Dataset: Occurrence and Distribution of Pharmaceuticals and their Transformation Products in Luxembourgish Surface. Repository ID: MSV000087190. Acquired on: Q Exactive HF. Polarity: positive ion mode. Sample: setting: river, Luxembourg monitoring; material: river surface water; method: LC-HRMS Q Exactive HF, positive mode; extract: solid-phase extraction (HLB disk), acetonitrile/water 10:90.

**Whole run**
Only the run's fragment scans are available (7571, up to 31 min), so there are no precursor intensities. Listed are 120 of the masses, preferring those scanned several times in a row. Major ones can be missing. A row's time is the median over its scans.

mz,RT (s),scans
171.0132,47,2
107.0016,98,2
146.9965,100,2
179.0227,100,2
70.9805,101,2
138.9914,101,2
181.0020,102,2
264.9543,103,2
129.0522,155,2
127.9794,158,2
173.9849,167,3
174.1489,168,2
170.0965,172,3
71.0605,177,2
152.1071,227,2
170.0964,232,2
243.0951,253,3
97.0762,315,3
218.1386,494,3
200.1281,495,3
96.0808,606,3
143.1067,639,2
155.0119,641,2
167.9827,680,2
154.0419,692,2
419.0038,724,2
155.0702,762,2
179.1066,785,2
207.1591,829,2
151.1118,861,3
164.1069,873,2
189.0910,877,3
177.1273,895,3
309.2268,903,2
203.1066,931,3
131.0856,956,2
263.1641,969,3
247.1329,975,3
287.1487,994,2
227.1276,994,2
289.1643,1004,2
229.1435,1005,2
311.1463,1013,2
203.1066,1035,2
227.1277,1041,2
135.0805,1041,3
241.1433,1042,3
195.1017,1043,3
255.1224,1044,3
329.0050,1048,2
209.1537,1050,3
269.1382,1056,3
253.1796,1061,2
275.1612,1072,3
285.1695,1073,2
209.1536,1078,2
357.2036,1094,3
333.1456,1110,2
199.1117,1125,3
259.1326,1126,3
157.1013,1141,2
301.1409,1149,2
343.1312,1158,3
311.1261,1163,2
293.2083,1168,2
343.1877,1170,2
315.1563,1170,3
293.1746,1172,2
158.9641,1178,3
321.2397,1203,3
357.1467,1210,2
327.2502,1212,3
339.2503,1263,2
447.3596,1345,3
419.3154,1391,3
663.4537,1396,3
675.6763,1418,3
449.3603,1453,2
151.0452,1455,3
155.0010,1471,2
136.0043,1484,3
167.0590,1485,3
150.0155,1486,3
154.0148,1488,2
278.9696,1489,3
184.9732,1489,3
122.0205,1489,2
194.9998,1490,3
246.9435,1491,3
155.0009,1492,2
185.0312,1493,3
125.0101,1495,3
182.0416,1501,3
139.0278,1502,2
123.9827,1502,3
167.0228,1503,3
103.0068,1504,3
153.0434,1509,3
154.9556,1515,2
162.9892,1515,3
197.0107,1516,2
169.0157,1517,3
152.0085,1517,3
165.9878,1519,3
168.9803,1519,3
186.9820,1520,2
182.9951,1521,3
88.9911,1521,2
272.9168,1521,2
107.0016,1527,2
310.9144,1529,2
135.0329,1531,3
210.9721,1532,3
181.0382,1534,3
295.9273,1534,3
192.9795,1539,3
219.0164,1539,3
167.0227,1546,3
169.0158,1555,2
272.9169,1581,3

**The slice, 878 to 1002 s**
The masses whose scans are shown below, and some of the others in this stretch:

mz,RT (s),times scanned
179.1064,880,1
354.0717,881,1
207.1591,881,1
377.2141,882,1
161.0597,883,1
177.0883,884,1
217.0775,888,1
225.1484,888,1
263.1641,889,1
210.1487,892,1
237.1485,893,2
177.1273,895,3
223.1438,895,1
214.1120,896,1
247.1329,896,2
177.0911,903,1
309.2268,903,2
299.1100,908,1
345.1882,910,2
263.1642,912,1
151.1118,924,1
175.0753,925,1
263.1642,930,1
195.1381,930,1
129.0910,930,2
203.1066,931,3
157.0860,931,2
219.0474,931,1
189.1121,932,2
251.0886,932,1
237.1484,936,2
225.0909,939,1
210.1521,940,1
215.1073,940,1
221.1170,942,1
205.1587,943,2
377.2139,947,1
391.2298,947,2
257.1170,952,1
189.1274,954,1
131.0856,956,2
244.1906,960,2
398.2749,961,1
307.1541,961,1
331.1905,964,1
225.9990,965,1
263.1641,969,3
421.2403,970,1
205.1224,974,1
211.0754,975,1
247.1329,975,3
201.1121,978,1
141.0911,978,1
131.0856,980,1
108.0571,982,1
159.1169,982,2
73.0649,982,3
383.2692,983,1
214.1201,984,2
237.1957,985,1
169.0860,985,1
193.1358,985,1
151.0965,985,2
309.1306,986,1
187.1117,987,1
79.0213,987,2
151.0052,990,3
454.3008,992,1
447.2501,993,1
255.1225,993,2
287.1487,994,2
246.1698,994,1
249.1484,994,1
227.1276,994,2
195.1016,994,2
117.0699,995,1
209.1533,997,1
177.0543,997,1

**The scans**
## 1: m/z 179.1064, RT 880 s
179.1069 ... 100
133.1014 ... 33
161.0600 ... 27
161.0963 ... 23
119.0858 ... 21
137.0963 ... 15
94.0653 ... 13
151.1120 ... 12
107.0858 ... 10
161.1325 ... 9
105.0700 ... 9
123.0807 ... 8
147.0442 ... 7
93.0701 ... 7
Ion C11H15O2+, likely [M+H]+ of C11H14O2; structure open.
Structure candidates, most likely first:
  Loliolide, CC1(C)CC(O)CC2(C)OC(=O)C=C12 as [M+H-H2O]+ (0.19)
  4a,7-dimethyl-6,8a-dihydro-5H-chromen-2-one, CC1=CC2OC(=O)C=CC2(C)CC1 as [M+H]+ (0.04)
  none of these (0.77)
Peaks:
  179.1069 = C11H15O2+ precursor
  161.0963 = C11H13O+ (loss of H2O)
  151.1120 = C10H15O+ (loss of CO)
  137.0963 = C9H13O+ (loss of C2H2O)
  133.1014 = C10H13+ (loss of CH2O2)
  123.0807 = C8H11O+ (loss of C3H4O)
  119.0858 = C9H11+ (loss of C2H4O2)
  107.0858 = C8H11+ (loss of C3H4O2)
  105.0700 = C8H9+ (loss of C3H6O2)
  93.0701 = C7H9+ (loss of C4H6O2)

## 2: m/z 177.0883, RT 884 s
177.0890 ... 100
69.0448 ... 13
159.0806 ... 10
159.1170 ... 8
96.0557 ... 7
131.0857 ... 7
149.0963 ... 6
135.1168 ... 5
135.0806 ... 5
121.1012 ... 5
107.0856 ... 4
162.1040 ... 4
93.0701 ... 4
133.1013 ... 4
Ion formula probably C7H9N6+. The call may need more than this one scan.

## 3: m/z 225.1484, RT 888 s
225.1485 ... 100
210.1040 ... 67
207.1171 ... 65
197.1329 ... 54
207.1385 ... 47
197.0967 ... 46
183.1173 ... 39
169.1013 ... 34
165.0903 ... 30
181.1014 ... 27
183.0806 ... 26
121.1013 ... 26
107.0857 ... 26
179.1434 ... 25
Ion C13H21O3+, likely [M+H]+ of C13H20O3; structure open. A better scan would help confirm this.
Structure candidates for C13H20O3 [M+H]+, most likely first:
  Methyl jasmonate, CCC=CCC1C(=O)CCC1CC(=O)OC (0.13)
  none of these (0.87)
Peaks:
  225.1485 = C13H21O3+ precursor
  207.1385 = C13H19O2+ (loss of H2O)
  179.1434 = C12H19O+ (loss of CH2O2)
  165.0903 = C10H13O2+ (loss of C3H8O)
  121.1013 = C9H13+ (loss of C4H8O3)
  107.0857 = C8H11+ (loss of C5H10O3)

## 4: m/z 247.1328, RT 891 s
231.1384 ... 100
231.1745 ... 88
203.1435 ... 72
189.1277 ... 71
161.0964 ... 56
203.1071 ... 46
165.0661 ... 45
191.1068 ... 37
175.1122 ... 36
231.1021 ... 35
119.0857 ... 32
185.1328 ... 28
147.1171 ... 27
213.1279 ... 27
Ion C15H19O3+, likely [M+H]+ of C15H18O3; structure open.
Structure candidates for C15H18O3 [M+H]+, most likely first:
  Leucodin, CC1=CC(=O)C2=C(C)CCC3C(C)C(=O)OC3C12 (0.12)
  none of these (0.88)
Peaks:
  231.1021 = C14H15O3+ (loss of CH4)
  203.1435 = C14H19O+ (loss of CO2)
  203.1071 = C13H15O2+ (loss of C2H4O)
  191.1068 = C12H15O2+ (loss of C3H4O)
  189.1277 = C13H17O+ (loss of C2H2O2)
  185.1328 = C14H17+ (loss of CH2O3)
  175.1122 = C12H15O+ (loss of C3H4O2)
  161.0964 = C11H13O+ (loss of C4H6O2)
  147.1171 = C11H15+ (loss of C4H4O3)
  119.0857 = C9H11+ (loss of C6H8O3)

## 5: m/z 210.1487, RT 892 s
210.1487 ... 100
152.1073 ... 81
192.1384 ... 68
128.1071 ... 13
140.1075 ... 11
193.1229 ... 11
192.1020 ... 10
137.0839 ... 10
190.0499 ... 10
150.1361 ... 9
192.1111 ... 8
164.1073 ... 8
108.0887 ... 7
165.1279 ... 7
The ion is C12H20NO2+.
Peaks:
  210.1487 = C12H20NO2+ precursor
  193.1229 = C12H17O2+ (loss of NH3)
  192.1384 = C12H18NO+ (loss of H2O)
  165.1279 = C11H17O+ (loss of CH3NO)
  164.1073 = C10H14NO+ (loss of C2H6O)
  152.1073 = C9H14NO+ (loss of C3H6O)
  140.1075 = C8H14NO+ (loss of C4H6O)
  137.0839 = C8H11NO+•
  128.1071 = C7H14NO+ (loss of C5H6O)

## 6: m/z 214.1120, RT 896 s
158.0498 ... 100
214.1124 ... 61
Ion C8H16N5S+, likely [M+H]+ of C8H15N5S; structure open. A better scan would help confirm this.
Structure candidates for C8H15N5S [M+H]+, most likely first:
  Simetryn, CCNc1nc(NCC)nc(SC)n1 (0.14)
  CSc1nc(N)nc(NC(C)(C)C)n1 (0.13)
  none of these (0.73)

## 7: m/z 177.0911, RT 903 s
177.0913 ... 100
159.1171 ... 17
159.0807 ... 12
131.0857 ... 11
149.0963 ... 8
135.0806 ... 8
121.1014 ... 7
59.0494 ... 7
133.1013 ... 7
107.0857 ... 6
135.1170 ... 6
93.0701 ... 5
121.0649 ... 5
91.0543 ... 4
The ion is C11H13O2+.
Peaks:
  177.0913 = C11H13O2+ precursor
  159.0807 = C11H11O+ (loss of H2O)
  149.0963 = C10H13O+ (loss of CO)
  135.0806 = C9H11O+ (loss of C2H2O)
  133.1013 = C10H13+ (loss of CO2)
  131.0857 = C10H11+ (loss of CH2O2)
  121.1014 = C9H13+ (loss of C2O2)
  121.0649 = C8H9O+ (loss of C3H4O)
  107.0857 = C8H11+ (loss of C3H2O2)
  93.0701 = C7H9+ (loss of C4H4O2)
  91.0543 = C7H7+ (loss of C4H6O2)
  59.0494 = C3H7O+ (loss of C8H6O)

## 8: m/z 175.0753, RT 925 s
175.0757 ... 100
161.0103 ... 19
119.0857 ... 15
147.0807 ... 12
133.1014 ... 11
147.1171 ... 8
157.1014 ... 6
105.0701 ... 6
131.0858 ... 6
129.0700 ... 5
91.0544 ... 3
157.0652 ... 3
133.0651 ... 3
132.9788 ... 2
The ion is C11H11O2+.
Peaks:
  175.0757 = C11H11O2+ precursor
  157.0652 = C11H9O+ (loss of H2O)
  147.0807 = C10H11O+ (loss of CO)
  133.0651 = C9H9O+ (loss of C2H2O)
  131.0858 = C10H11+ (loss of CO2)
  129.0700 = C10H9+ (loss of CH2O2)
  119.0857 = C9H11+ (loss of C2O2)
  105.0701 = C8H9+ (loss of C3H2O2)
  91.0544 = C7H7+ (loss of C4H4O2)

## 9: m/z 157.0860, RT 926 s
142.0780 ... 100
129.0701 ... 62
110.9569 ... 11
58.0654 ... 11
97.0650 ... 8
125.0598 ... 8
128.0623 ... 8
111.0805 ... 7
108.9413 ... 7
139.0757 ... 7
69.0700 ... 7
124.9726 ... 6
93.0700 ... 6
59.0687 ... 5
Ion formula probably C8H13O3+. This ion alone may not settle the call.

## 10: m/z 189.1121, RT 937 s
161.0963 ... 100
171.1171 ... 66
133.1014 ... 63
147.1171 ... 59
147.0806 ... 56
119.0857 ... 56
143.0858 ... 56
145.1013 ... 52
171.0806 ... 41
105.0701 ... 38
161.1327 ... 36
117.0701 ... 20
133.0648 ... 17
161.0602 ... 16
No formula scored well. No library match.

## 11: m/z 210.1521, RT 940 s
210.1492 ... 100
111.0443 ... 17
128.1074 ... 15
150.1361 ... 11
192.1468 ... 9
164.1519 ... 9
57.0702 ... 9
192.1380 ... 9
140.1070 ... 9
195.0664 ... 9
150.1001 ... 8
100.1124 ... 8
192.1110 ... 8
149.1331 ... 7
No formula scored well. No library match.

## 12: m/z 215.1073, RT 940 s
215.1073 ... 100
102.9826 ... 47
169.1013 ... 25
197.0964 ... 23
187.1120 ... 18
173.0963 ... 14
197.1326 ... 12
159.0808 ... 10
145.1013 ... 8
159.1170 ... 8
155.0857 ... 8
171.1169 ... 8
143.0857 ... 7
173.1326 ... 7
The ion is C14H15O2+.
Peaks:
  215.1073 = C14H15O2+ precursor
  197.0964 = C14H13O+ (loss of H2O)
  187.1120 = C13H15O+ (loss of CO)
  173.0963 = C12H13O+ (loss of C2H2O)
  171.1169 = C13H15+ (loss of CO2)
  169.1013 = C13H13+ (loss of CH2O2)
  159.1170 = C12H15+ (loss of C2O2)
  159.0808 = C11H11O+ (loss of C3H4O)
  155.0857 = C12H11+ (loss of C2H4O2)
  145.1013 = C11H13+ (loss of C3H2O2)
  143.0857 = C11H11+ (loss of C3H4O2)

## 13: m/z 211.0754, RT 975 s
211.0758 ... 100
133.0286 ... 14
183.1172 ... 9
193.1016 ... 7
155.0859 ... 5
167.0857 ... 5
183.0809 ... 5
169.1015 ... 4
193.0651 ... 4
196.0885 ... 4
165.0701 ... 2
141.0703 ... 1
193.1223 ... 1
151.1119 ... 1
Ion C14H11O2+, likely [M+H]+ of C14H10O2; structure open.
Structure candidates for C14H10O2 [M+H]+, most likely first:
  3 - Phenylphthalide, O=C1OC(c2ccccc2)c2ccccc21 (0.42)
  none of these (0.58)
Peaks:
  211.0758 = C14H11O2+ precursor
  193.0651 = C14H9O+ (loss of H2O)
  183.0809 = C13H11O+ (loss of CO)
  167.0857 = C13H11+ (loss of CO2)
  165.0701 = C13H9+ (loss of CH2O2)
  155.0859 = C12H11+ (loss of C2O2)
  141.0703 = C11H9+ (loss of C3H2O2)
  133.0286 = C8H5O2+ (loss of C6H6)

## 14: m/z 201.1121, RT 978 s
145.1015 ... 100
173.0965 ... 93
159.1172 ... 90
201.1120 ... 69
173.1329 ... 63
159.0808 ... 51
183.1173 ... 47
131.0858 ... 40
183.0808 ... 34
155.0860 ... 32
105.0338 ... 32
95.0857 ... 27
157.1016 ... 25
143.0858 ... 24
Ion C10H17O4+, likely [M+H]+ of C10H16O4; structure open.

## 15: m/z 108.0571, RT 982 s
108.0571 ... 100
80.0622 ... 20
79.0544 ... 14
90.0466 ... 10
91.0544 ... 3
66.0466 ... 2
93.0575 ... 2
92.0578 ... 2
Precursor loses H2O to 90.0466, CO to 80.0622, C2H2O to 66.0466. Small ions: 91.0544 C7H7+, 79.0544 C6H7+. No formula scored well. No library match.

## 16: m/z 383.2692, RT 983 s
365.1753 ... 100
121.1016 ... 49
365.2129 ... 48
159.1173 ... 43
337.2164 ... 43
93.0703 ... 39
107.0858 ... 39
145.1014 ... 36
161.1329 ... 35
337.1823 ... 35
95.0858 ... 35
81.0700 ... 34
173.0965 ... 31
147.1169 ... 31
The ion is C24H35N2O2+. This ion alone may not settle the call.
Peaks:
  337.2164 = C23H29O2+ (loss of CH6N2)
  173.0965 = C12H13O+
  161.1329 = C12H17+
  159.1173 = C12H15+
  147.1169 = C11H15+
  145.1014 = C11H13+
  121.1016 = C9H13+
  107.0858 = C8H11+
  95.0858 = C7H11+
  93.0703 = C7H9+
  81.0700 = C6H9+

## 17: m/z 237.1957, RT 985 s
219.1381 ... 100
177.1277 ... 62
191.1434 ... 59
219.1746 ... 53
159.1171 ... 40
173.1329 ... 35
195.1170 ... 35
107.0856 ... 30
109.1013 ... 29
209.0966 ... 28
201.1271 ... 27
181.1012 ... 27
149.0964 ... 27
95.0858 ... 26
Small ions: 149.0964 C10H13O+, 109.1013 C8H13+, 107.0856 C8H11+, 95.0858 C7H11+. No formula scored well. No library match.

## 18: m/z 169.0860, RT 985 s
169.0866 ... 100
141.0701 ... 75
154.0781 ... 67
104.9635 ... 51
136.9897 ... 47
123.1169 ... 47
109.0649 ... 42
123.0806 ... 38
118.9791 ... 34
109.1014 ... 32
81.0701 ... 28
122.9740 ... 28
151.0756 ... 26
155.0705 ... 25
Ion C9H13O3+, likely [M+H]+ of C9H12O3; structure open.

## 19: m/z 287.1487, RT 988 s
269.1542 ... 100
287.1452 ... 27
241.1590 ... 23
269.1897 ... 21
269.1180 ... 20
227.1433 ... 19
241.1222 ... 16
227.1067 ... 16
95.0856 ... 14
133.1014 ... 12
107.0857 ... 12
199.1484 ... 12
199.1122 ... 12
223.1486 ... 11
Precursor loses C6H12O6 to 107.0857. Small ions: 133.1014 C10H13+, 107.0857 C8H11+, 95.0856 C7H11+. No formula scored well. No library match.

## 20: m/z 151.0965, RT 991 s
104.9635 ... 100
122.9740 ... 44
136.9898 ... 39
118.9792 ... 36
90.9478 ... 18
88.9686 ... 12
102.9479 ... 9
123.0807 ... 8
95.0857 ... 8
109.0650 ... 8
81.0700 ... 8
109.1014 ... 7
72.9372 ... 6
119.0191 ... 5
Ion C6H15O4+, likely [M+H]+ of C6H14O4; structure open. Some main peaks are unassigned, so the spectrum may be mixed.

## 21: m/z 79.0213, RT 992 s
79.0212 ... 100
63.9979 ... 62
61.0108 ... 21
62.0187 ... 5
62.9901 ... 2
Best structure, with high confidence: Dimethyl sulfoxide, C[S+](C)[O-] (C2H6OS, [M+H]+).
Structure candidates for C2H6OS [M+H]+, most likely first:
  Dimethyl sulfoxide, C[S+](C)[O-] (0.90)
  none of these (0.10)
Peaks:
  79.0212 = C2H7OS+ precursor
  61.0108 = C2H5S+ (loss of H2O)

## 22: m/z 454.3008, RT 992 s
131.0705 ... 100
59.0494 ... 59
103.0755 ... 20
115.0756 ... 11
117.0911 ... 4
Ion formula probably C21H44NO9+.
Peaks:
  131.0705 = C6H11O3+
  117.0911 = C6H13O2+
  115.0756 = C6H11O2+
  103.0755 = C5H11O2+
  59.0494 = C3H7O+

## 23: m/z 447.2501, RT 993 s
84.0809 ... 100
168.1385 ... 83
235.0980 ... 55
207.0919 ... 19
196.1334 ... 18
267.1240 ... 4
Likely CCCCC(=O)NC1(C(=O)NCc2ccc(-c3ccccc3-c3nn[nH]n3)cc2)CCCC1 (C25H30N6O2, [M+H]+). Likely class: Benzene and substituted derivatives.
Structure candidates for C25H30N6O2 [M+H]+, most likely first:
  CCCCC(=O)NC1(C(=O)NCc2ccc(-c3ccccc3-c3nn[nH]n3)cc2)CCCC1 (0.76)
  none of these (0.24)
Peaks:
  235.0980 = C14H11N4+ (*Cc1ccc(-c2ccccc2-c2nn[nH]n2)cc1)
  207.0919 = C14H11N2+
  196.1334 = C11H18NO2+ (*C(=O)C1(NC(=O)CCCC)CCCC1)
  168.1385 = C10H18NO+ (*C1(NC(=O)CCCC)CCCC1)
  84.0809 = C5H10N+

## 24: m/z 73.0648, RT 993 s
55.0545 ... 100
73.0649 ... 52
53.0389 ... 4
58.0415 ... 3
Ion C4H9O+, likely [M+H]+ of C4H8O; structure open. Likely class: Organooxygen compounds.
Structure candidates for C4H8O [M+H]+, most likely first:
  Butanone, CCC(C)=O (0.47)
  2-methylpropanal, CC(C)C=O (0.11)
  none of these (0.42)
Peaks:
  73.0649 = C4H9O+ precursor
  55.0545 = C4H7+ (loss of H2O)

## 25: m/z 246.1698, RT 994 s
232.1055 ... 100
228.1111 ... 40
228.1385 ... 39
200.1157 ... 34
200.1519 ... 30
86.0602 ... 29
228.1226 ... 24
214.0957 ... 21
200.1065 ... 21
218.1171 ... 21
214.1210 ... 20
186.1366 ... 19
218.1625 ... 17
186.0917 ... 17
Ion formula probably C12H24NO4+.

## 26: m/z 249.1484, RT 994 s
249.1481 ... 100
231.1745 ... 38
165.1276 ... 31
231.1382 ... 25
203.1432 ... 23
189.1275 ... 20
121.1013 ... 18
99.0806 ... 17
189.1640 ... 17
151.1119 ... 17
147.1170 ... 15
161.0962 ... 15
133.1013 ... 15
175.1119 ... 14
Ion C15H21O3+, likely [M+H]+ of C15H20O3; structure open.
Peaks:
  249.1481 = C15H21O3+ precursor
  231.1382 = C15H19O2+ (loss of H2O)
  203.1432 = C14H19O+ (loss of CH2O2)
  189.1275 = C13H17O+ (loss of C2H4O2)
  175.1119 = C12H15O+ (loss of C3H6O2)
  165.1276 = C11H17O+ (loss of C4H4O2)
  161.0962 = C11H13O+ (loss of C4H8O2)
  151.1119 = C10H15O+ (loss of C5H6O2)
  147.1170 = C11H15+ (loss of C4H6O3)
  133.1013 = C10H13+ (loss of C5H8O3)
  121.1013 = C9H13+ (loss of C6H8O3)
  99.0806 = C6H11O+ (loss of C9H10O2)

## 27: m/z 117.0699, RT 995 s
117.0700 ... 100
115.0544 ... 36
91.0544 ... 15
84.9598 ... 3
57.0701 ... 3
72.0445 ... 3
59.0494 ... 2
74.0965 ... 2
The ion is C9H9+.

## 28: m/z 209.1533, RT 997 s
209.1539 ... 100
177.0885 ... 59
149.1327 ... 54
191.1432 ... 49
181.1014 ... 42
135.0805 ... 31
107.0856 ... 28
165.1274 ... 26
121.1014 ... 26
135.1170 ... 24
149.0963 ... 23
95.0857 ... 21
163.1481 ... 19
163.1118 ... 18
The ion is C13H21O2+.
Structure candidates for C13H20O2 [M+H]+, most likely first:
  CC(=O)C=CC12OC1(C)CCCC2(C)C (0.11)
  3,3,5-trimethyl-4-[(E)-3-oxobut-1-enyl]cyclohexan-1-one, CC(=O)C=CC1C(C)CC(=O)CC1(C)C (0.03)
  none of these (0.86)
Peaks:
  209.1539 = C13H21O2+ precursor
  191.1432 = C13H19O+ (loss of H2O)
  165.1274 = C11H17O+ (loss of C2H4O)
  163.1481 = C12H19+ (loss of CH2O2)
  163.1118 = C11H15O+ (loss of C2H6O)
  149.1327 = C11H17+ (loss of C2H4O2)
  149.0963 = C10H13O+ (loss of C3H8O)
  135.1170 = C10H15+ (loss of C3H6O2)
  135.0805 = C9H11O+ (loss of C4H10O)
  121.1014 = C9H13+ (loss of C4H8O2)
  107.0856 = C8H11+ (loss of C5H10O2)
  95.0857 = C7H11+ (loss of C6H10O2)

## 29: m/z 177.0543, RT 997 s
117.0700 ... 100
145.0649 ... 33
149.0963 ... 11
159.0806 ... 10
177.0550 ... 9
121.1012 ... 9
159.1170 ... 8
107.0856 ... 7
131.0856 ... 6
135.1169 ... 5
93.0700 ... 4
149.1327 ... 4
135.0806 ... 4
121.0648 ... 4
Ion formula probably C10H9O3+.
Peaks:
  177.0550 = C10H9O3+ precursor
  93.0700 = C7H9+ (loss of C3O3)

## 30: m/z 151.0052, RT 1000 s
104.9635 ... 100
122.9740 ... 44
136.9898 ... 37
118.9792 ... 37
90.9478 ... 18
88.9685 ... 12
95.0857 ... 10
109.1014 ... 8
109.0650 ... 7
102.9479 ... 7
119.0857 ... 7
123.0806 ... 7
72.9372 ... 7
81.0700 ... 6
Reads as inorganic or metal-containing ion.

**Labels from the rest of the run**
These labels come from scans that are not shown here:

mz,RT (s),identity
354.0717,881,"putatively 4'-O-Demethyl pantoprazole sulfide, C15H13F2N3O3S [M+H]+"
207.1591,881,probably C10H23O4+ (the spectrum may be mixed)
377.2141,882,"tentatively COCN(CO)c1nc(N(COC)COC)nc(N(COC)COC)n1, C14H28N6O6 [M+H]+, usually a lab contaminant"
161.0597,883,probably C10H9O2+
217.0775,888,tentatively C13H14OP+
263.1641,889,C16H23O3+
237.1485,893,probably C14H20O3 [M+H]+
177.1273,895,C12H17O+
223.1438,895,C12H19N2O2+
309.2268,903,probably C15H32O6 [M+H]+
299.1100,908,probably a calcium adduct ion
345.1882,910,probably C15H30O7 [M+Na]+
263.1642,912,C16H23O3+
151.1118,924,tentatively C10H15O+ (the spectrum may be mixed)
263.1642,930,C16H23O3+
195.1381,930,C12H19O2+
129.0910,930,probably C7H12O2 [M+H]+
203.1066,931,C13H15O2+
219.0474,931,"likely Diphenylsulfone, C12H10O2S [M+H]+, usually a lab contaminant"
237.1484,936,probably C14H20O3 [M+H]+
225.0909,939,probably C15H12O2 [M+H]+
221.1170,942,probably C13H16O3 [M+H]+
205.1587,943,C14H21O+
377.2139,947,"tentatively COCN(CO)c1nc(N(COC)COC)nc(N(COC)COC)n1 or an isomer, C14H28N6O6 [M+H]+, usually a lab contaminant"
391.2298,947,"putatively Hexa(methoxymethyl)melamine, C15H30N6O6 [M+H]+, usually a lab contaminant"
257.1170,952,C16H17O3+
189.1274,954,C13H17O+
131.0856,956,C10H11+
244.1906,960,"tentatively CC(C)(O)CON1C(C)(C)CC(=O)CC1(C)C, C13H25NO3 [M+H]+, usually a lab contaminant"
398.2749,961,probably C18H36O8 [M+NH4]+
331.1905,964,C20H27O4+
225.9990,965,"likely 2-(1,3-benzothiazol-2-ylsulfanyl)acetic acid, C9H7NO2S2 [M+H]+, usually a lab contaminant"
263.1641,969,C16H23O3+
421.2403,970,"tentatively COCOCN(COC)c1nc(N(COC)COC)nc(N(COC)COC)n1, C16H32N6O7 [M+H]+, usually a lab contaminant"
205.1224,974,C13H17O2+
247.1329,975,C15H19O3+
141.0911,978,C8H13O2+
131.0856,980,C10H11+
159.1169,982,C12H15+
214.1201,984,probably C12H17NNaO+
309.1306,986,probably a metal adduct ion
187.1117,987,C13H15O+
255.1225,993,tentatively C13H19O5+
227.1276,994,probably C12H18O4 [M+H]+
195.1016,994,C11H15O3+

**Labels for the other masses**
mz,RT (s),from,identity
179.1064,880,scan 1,probably C11H14O2 [M+H]+
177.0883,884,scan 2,tentatively C7H9N6+
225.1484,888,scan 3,probably C13H20O3 [M+H]+
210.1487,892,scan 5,C12H20NO2+
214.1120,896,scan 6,probably C8H15N5S [M+H]+
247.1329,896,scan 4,probably C15H18O3 [M+H]+
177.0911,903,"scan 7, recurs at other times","C11H13O2+ (perhaps background, or a peak's tail)"
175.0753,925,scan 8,C11H11O2+
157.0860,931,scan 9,tentatively C8H13O3+
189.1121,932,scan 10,unassigned
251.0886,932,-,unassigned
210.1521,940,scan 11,unassigned
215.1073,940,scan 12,C14H15O2+
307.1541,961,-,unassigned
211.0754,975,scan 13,probably C14H10O2 [M+H]+
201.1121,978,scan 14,probably C10H16O4 [M+H]+
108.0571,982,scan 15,unassigned
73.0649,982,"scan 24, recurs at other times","probably C4H8O [M+H]+ (perhaps background, or a peak's tail)"
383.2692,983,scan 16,probably C24H35N2O2+
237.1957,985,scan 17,unassigned
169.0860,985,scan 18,probably C9H12O3 [M+H]+
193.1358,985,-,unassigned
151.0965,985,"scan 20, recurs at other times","probably C6H14O4 [M+H]+ (the spectrum may be mixed) (perhaps background, or a peak's tail)"
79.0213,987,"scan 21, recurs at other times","Dimethyl sulfoxide, C2H6OS [M+H]+, usually a lab contaminant (perhaps background, or a peak's tail)"
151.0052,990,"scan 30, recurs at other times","probably an inorganic or metal-containing ion (perhaps background, or a peak's tail)"
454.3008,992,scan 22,tentatively C21H44NO9+
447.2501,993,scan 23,"likely CCCCC(=O)NC1(C(=O)NCc2ccc(-c3ccccc3-c3nn[nH]n3)cc2)CCCC1, C25H30N6O2 [M+H]+"
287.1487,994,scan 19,unassigned
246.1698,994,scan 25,tentatively C12H24NO4+
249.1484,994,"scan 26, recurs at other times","probably C15H20O3 [M+H]+ (perhaps background, or a peak's tail)"
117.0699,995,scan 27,probably C9H9+
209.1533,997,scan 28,C13H21O2+
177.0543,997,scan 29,tentatively C10H9O3+